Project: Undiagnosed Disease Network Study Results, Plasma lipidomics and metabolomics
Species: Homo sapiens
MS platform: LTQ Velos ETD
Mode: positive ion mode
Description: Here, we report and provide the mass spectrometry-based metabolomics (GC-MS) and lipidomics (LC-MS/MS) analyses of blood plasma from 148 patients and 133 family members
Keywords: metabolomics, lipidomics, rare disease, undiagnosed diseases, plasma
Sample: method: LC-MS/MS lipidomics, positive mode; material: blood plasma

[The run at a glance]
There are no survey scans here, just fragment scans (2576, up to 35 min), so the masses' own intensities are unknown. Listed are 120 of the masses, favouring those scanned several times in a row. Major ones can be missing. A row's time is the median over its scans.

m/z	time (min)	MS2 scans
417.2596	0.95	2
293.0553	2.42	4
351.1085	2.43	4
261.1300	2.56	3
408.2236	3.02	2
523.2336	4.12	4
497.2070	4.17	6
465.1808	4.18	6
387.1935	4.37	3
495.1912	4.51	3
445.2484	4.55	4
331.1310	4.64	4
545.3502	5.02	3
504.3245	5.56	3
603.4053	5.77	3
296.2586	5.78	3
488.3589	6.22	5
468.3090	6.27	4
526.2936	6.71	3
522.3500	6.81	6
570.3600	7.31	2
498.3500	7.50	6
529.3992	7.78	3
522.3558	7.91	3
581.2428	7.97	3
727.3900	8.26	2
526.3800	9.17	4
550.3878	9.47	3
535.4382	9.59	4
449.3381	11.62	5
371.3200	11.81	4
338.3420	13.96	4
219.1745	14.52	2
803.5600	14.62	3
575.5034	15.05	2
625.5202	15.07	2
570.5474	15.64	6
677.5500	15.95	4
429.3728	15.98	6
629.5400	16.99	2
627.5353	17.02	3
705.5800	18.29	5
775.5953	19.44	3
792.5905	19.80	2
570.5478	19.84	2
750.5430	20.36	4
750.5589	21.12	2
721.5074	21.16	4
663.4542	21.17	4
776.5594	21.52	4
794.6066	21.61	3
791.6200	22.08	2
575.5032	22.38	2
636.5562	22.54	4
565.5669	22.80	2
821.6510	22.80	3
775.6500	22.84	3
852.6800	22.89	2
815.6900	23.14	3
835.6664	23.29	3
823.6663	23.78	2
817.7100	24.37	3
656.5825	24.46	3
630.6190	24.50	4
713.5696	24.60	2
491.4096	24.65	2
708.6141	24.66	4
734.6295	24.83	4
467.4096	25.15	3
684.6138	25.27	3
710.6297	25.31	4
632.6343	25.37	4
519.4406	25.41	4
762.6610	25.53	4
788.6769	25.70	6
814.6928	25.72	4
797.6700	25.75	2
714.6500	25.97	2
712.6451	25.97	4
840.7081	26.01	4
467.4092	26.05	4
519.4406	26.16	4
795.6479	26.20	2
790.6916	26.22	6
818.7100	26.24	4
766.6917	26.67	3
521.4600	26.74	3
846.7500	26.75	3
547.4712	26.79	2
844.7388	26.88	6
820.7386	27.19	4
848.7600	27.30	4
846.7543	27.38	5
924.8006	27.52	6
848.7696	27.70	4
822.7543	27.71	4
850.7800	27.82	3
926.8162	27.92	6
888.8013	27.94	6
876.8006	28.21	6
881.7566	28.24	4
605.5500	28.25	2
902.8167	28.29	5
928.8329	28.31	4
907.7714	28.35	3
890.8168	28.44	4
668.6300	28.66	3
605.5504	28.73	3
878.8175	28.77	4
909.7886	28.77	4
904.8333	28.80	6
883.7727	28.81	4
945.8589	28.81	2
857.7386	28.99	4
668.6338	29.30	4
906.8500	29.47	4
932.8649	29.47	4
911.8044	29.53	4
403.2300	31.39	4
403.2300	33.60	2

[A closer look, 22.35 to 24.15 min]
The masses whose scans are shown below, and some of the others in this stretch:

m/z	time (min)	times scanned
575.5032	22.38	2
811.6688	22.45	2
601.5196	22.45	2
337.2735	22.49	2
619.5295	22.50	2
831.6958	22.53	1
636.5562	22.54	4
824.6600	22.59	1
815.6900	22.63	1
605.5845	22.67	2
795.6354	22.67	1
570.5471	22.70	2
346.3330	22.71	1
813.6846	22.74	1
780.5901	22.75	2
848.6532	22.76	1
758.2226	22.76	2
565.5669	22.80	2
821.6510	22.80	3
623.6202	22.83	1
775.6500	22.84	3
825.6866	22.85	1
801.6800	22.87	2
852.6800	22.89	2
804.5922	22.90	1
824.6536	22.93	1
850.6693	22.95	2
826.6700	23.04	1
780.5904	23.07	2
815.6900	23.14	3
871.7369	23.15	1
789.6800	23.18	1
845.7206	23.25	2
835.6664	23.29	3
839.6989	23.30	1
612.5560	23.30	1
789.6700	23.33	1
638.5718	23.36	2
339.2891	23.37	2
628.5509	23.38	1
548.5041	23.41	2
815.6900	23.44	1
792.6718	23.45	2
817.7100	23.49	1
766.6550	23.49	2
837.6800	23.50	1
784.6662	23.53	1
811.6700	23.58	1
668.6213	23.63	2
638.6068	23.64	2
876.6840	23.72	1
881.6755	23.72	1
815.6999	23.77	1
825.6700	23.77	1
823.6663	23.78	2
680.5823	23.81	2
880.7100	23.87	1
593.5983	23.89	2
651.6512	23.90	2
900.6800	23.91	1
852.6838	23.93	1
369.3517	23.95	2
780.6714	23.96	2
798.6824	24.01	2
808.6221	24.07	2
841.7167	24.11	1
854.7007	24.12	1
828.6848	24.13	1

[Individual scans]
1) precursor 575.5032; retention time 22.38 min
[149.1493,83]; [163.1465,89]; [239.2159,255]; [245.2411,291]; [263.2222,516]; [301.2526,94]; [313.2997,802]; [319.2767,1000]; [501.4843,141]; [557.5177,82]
The ion is C37H67O4+. This scan alone may not settle the call.

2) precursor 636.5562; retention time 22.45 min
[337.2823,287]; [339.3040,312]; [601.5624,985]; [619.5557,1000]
Reads as inorganic or metal-containing ion. Estimated probability 0.80.

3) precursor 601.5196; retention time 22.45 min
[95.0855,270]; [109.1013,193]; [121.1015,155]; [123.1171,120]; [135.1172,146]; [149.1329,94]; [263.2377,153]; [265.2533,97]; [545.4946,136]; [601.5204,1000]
Tentative composition C39H69O4+. Estimated probability 0.85.
Fragment ions: m/z 95.0855 C7H11+; m/z 109.1013 C8H13+; m/z 121.1015 C9H13+; m/z 123.1171 C9H15+; m/z 135.1172 C10H15+; m/z 149.1329 C11H17+; m/z 263.2377 C18H31O+; m/z 265.2533 C18H33O+; m/z 545.4946 C36H65O3+ (loss of C3H4O); m/z 601.5204 precursor

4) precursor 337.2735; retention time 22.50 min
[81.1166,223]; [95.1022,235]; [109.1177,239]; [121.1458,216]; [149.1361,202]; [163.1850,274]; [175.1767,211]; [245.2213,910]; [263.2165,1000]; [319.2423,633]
Tentative composition C21H37O3+.

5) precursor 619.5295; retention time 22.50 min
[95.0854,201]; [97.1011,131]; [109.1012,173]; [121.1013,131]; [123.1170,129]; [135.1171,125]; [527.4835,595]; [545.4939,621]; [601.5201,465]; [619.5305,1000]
C39H71O5+; most likely C39H70O5 as [M+H]+. No structure assigned. Estimated probability 0.85.
Fragment ions: m/z 95.0854 C7H11+; m/z 97.1011 C7H13+; m/z 109.1012 C8H13+; m/z 121.1013 C9H13+; m/z 123.1170 C9H15+; m/z 135.1171 C10H15+; m/z 527.4835 C36H63O2+ (loss of C3H8O3); m/z 545.4939 C36H65O3+ (loss of C3H6O2); m/z 601.5201 C39H69O4+ (loss of H2O); m/z 619.5305 precursor

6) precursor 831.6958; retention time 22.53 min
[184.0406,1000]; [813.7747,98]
Probably SM 42:1;O3, C47H95N2O7P, as [M+H]+. This scan alone may not settle the call. Estimated probability 0.73.

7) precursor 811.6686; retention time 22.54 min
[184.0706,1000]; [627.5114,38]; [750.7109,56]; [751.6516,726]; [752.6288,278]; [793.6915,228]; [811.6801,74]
Tentative composition C47H92N2O6P+.

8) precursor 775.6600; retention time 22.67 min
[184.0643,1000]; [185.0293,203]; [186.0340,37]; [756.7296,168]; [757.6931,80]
Tentatively the lipid PE-Cer 42:1;O2 (C44H89N2O6P, [M+H]+). What was isolated is the M+2 isotope of that ion. Estimated probability 0.55.

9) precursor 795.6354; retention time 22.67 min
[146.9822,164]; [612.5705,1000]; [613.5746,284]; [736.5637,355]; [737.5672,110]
C44H89N2NaO6P+; most likely C44H89N2O6P as [M+Na]+. No structure assigned. Estimated probability 0.78. Class: Sphingolipids.
Fragment ions: m/z 146.9822 C2H5NaO4P+; m/z 736.5637 C41H80NNaO6P+ (loss of C3H9N)

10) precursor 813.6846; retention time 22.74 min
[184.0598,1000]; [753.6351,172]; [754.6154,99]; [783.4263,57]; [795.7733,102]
Tentative composition C47H94N2O6P+. This scan alone may not settle the call.

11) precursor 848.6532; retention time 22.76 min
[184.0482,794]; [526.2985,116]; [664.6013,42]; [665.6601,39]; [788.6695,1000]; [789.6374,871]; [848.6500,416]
C50H91NO7P+; most likely C50H90NO7P as [M+H]+. No structure assigned. This scan alone may not settle the call. Estimated probability 0.75.
Fragment ions: m/z 789.6374 C48H88NO5P+•; m/z 848.6500 precursor

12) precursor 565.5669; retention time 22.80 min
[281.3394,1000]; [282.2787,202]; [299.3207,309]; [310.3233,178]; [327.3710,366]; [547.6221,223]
The ion is C36H73N2O2+. This scan alone may not settle the call. Much of the strong signal is not assigned to this ion.

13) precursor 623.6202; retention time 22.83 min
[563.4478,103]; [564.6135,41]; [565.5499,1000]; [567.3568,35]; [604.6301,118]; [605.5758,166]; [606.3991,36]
Reads as inorganic or metal-containing ion. This scan alone may not settle the call. Estimated probability 0.78.

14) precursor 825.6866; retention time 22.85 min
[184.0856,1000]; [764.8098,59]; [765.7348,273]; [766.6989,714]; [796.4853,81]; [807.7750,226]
Tentative composition C48H94N2O6P+. This scan alone may not settle the call.

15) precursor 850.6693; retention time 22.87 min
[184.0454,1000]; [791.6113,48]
Tentative composition C50H93NO7P+.

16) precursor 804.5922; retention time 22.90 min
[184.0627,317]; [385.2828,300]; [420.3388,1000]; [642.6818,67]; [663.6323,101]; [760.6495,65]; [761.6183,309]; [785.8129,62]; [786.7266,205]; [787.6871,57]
Tentative composition C47H83NO7P+. This scan alone may not settle the call.

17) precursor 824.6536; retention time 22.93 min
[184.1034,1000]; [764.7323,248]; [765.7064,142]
Tentative composition C48H91NO7P+. This scan alone may not settle the call. Much of the strong signal is not assigned to this ion.

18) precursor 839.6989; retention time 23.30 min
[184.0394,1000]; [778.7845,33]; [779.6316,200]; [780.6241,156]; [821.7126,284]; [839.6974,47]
Probably SM 44:3;O2, C49H95N2O6P, as [M+H]+. This scan alone may not settle the call. Estimated probability 0.74.
Fragment ions: m/z 184.0394 C11H6NO2+; m/z 779.6316 C47H88O6P+ (loss of C2H8N2); m/z 780.6241 C46H87NO6P+ (loss of C3H9N); m/z 839.6974 precursor

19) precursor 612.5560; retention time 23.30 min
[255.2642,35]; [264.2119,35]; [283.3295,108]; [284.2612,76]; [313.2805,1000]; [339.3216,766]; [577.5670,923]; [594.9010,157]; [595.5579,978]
The ion is C37H74NO5+. This scan alone may not settle the call.

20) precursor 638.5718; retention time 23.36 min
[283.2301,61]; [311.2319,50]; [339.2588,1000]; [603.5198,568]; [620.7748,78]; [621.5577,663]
The ion is C39H76NO5+. This scan alone may not settle the call.

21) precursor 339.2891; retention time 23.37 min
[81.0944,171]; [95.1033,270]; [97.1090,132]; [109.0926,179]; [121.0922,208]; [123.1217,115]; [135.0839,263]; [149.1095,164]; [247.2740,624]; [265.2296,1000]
The ion is C21H39O3+. This scan alone may not settle the call.

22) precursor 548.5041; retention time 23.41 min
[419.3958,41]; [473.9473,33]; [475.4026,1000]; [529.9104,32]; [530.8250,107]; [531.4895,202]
The ion is C35H66NO3+. This scan alone may not settle the call.

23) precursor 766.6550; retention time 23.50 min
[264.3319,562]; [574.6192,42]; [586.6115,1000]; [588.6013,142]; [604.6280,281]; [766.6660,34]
The ion is C46H88NO7+. This scan alone may not settle the call.

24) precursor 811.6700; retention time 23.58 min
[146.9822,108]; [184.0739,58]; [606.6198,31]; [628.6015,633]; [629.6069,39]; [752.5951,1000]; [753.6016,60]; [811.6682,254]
Probably SM 40:0;O2, C45H93N2O6P, as [M+Na]+. Estimated probability 0.77.
Fragment ions: m/z 146.9822 C2H5NaO4P+; m/z 752.5951 C42H84NNaO6P+ (loss of C3H9N); m/z 811.6682 precursor

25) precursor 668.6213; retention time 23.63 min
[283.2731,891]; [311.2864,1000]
Tentative composition C41H82NO5+. This scan alone may not settle the call. Much of the strong signal is not assigned to this ion.

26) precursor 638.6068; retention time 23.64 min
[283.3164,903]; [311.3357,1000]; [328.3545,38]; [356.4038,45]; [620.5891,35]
Tentative composition C40H80NO4+. This scan alone may not settle the call. Much of the strong signal is not assigned to this ion.

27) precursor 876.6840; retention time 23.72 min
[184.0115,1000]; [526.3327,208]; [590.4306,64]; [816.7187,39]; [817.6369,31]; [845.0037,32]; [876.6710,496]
Tentative composition C52H95NO7P+. This scan alone may not settle the call.

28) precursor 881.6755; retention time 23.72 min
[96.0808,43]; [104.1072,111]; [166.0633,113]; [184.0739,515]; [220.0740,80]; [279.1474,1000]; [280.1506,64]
C50H94N2O8P+; most likely C50H90NO8P as [M+NH4]+. No structure assigned. This scan alone may not settle the call. Estimated probability 0.74.
Fragment ions: m/z 96.0808 C6H10N+; m/z 104.1072 C5H14NO+; m/z 166.0633 C5H13NO3P+; m/z 184.0739 C5H15NO4P+; m/z 220.0740 C8H15NO4P+; m/z 279.1474 C11H24N2O4P+

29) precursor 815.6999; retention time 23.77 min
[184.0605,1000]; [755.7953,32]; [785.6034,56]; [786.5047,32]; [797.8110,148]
Tentative composition C47H96N2O6P+.

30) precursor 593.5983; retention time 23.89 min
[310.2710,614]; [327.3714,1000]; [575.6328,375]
Tentative composition C38H77N2O2+. This scan alone may not settle the call.

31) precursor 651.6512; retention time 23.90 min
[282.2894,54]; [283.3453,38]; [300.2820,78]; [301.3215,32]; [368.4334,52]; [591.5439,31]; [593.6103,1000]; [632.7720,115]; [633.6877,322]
Reads as inorganic or metal-containing ion. Estimated probability 0.80.

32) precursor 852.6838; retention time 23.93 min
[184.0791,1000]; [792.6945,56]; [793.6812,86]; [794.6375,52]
Tentative composition C50H95NO7P+. This scan alone may not settle the call.

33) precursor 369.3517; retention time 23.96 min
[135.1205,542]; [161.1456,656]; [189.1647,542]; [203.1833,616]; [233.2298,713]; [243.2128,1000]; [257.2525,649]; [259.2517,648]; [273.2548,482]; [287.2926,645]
Tentative composition C27H45+. This scan alone may not settle the call. Much of the strong signal is not assigned to this ion.

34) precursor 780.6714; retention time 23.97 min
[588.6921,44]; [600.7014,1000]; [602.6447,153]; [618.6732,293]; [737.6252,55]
Tentative composition C47H90NO7+. This ion alone may not settle the call. Much of the strong signal is not assigned to this ion.

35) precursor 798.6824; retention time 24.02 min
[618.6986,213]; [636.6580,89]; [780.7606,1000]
The ion is C47H92NO8+. This scan alone may not settle the call. Much of the strong signal is not assigned to this ion.

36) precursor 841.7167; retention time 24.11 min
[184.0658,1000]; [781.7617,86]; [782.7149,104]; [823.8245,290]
C49H98N2O6P+; most likely C49H97N2O6P as [M+H]+. No structure assigned. Estimated probability 0.86. Class: Sphingolipids. This scan alone may not settle the call.
Fragment ions: m/z 782.7149 C48H97NO4P+ (loss of CHNO2)

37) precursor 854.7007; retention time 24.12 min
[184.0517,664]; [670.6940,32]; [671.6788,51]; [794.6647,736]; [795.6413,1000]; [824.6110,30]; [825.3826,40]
Tentative composition C50H97NO7P+. This scan alone may not settle the call. Much of the strong signal is not assigned to this ion.

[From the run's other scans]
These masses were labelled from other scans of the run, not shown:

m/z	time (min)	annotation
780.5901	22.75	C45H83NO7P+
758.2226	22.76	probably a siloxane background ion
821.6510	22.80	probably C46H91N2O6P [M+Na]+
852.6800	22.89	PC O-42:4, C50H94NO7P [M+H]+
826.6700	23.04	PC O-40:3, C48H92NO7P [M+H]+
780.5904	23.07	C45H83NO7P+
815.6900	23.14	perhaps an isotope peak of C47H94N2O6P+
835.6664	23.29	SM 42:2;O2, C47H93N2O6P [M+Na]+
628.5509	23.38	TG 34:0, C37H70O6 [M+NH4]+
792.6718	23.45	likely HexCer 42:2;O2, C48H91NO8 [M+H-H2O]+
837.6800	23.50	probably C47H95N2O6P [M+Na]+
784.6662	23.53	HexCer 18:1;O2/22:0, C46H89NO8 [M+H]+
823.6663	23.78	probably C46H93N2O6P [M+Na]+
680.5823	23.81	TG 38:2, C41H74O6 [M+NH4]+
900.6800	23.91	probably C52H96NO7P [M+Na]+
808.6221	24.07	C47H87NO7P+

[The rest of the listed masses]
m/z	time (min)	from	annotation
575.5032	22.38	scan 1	probably C37H67O4+
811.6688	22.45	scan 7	tentatively C47H92N2O6P+
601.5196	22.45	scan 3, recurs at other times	tentatively C39H69O4+ (perhaps background, or a peak's tail)
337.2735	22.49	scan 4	tentatively C21H37O3+
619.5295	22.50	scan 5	probably C39H70O5 [M+H]+
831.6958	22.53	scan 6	likely SM 42:1;O3, C47H95N2O7P [M+H]+
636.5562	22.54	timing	probably [M+NH4]+ of the molecule that gives 619.5295 (C39H70O5)
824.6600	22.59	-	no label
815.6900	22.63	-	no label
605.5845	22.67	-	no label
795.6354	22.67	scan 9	probably C44H89N2O6P [M+Na]+
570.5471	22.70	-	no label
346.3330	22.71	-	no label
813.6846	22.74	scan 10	tentatively C47H94N2O6P+
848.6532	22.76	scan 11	probably C50H90NO7P [M+H]+
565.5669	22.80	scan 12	probably C36H73N2O2+ (the spectrum may be mixed)
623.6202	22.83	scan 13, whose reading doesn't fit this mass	no label
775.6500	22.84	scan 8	perhaps an isotope peak of C44H90N2O6P+
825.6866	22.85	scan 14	tentatively C48H94N2O6P+
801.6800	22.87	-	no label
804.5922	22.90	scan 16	tentatively C47H83NO7P+
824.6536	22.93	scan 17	tentatively C48H91NO7P+ (the spectrum may be mixed)
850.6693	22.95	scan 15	tentatively C50H93NO7P+
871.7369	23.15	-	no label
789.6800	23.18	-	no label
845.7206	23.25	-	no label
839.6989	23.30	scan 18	likely SM 44:3;O2, C49H95N2O6P [M+H]+
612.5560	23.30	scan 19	probably C37H74NO5+
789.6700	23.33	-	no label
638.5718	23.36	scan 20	probably C39H76NO5+
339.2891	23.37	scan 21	probably C21H39O3+
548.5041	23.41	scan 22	probably C35H66NO3+
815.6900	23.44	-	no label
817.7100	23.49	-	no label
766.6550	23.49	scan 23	probably C46H88NO7+
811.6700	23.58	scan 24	likely SM 40:0;O2, C45H93N2O6P [M+Na]+
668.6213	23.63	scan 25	tentatively C41H82NO5+ (the spectrum may be mixed)
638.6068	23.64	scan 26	tentatively C40H80NO4+ (the spectrum may be mixed)
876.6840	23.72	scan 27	tentatively C52H95NO7P+
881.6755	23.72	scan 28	probably C50H90NO8P [M+NH4]+
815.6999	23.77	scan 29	tentatively C47H96N2O6P+
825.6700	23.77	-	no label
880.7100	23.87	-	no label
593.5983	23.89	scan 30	tentatively C38H77N2O2+
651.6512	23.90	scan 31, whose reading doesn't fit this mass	no label
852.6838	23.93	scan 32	tentatively C50H95NO7P+
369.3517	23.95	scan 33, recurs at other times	tentatively C27H45+ (the spectrum may be mixed) (perhaps background, or a peak's tail)
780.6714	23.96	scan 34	tentatively C47H90NO7+ (the spectrum may be mixed)
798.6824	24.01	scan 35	probably C47H92NO8+ (the spectrum may be mixed)
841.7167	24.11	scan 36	probably C49H97N2O6P [M+H]+
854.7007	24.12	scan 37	tentatively C50H97NO7P+ (the spectrum may be mixed)
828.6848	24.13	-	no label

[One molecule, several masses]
- At 22.50 min, 2 masses probably come from one molecule, C39H70O5: 619.5295 [M+H]+ and 636.5562 [M+NH4]+.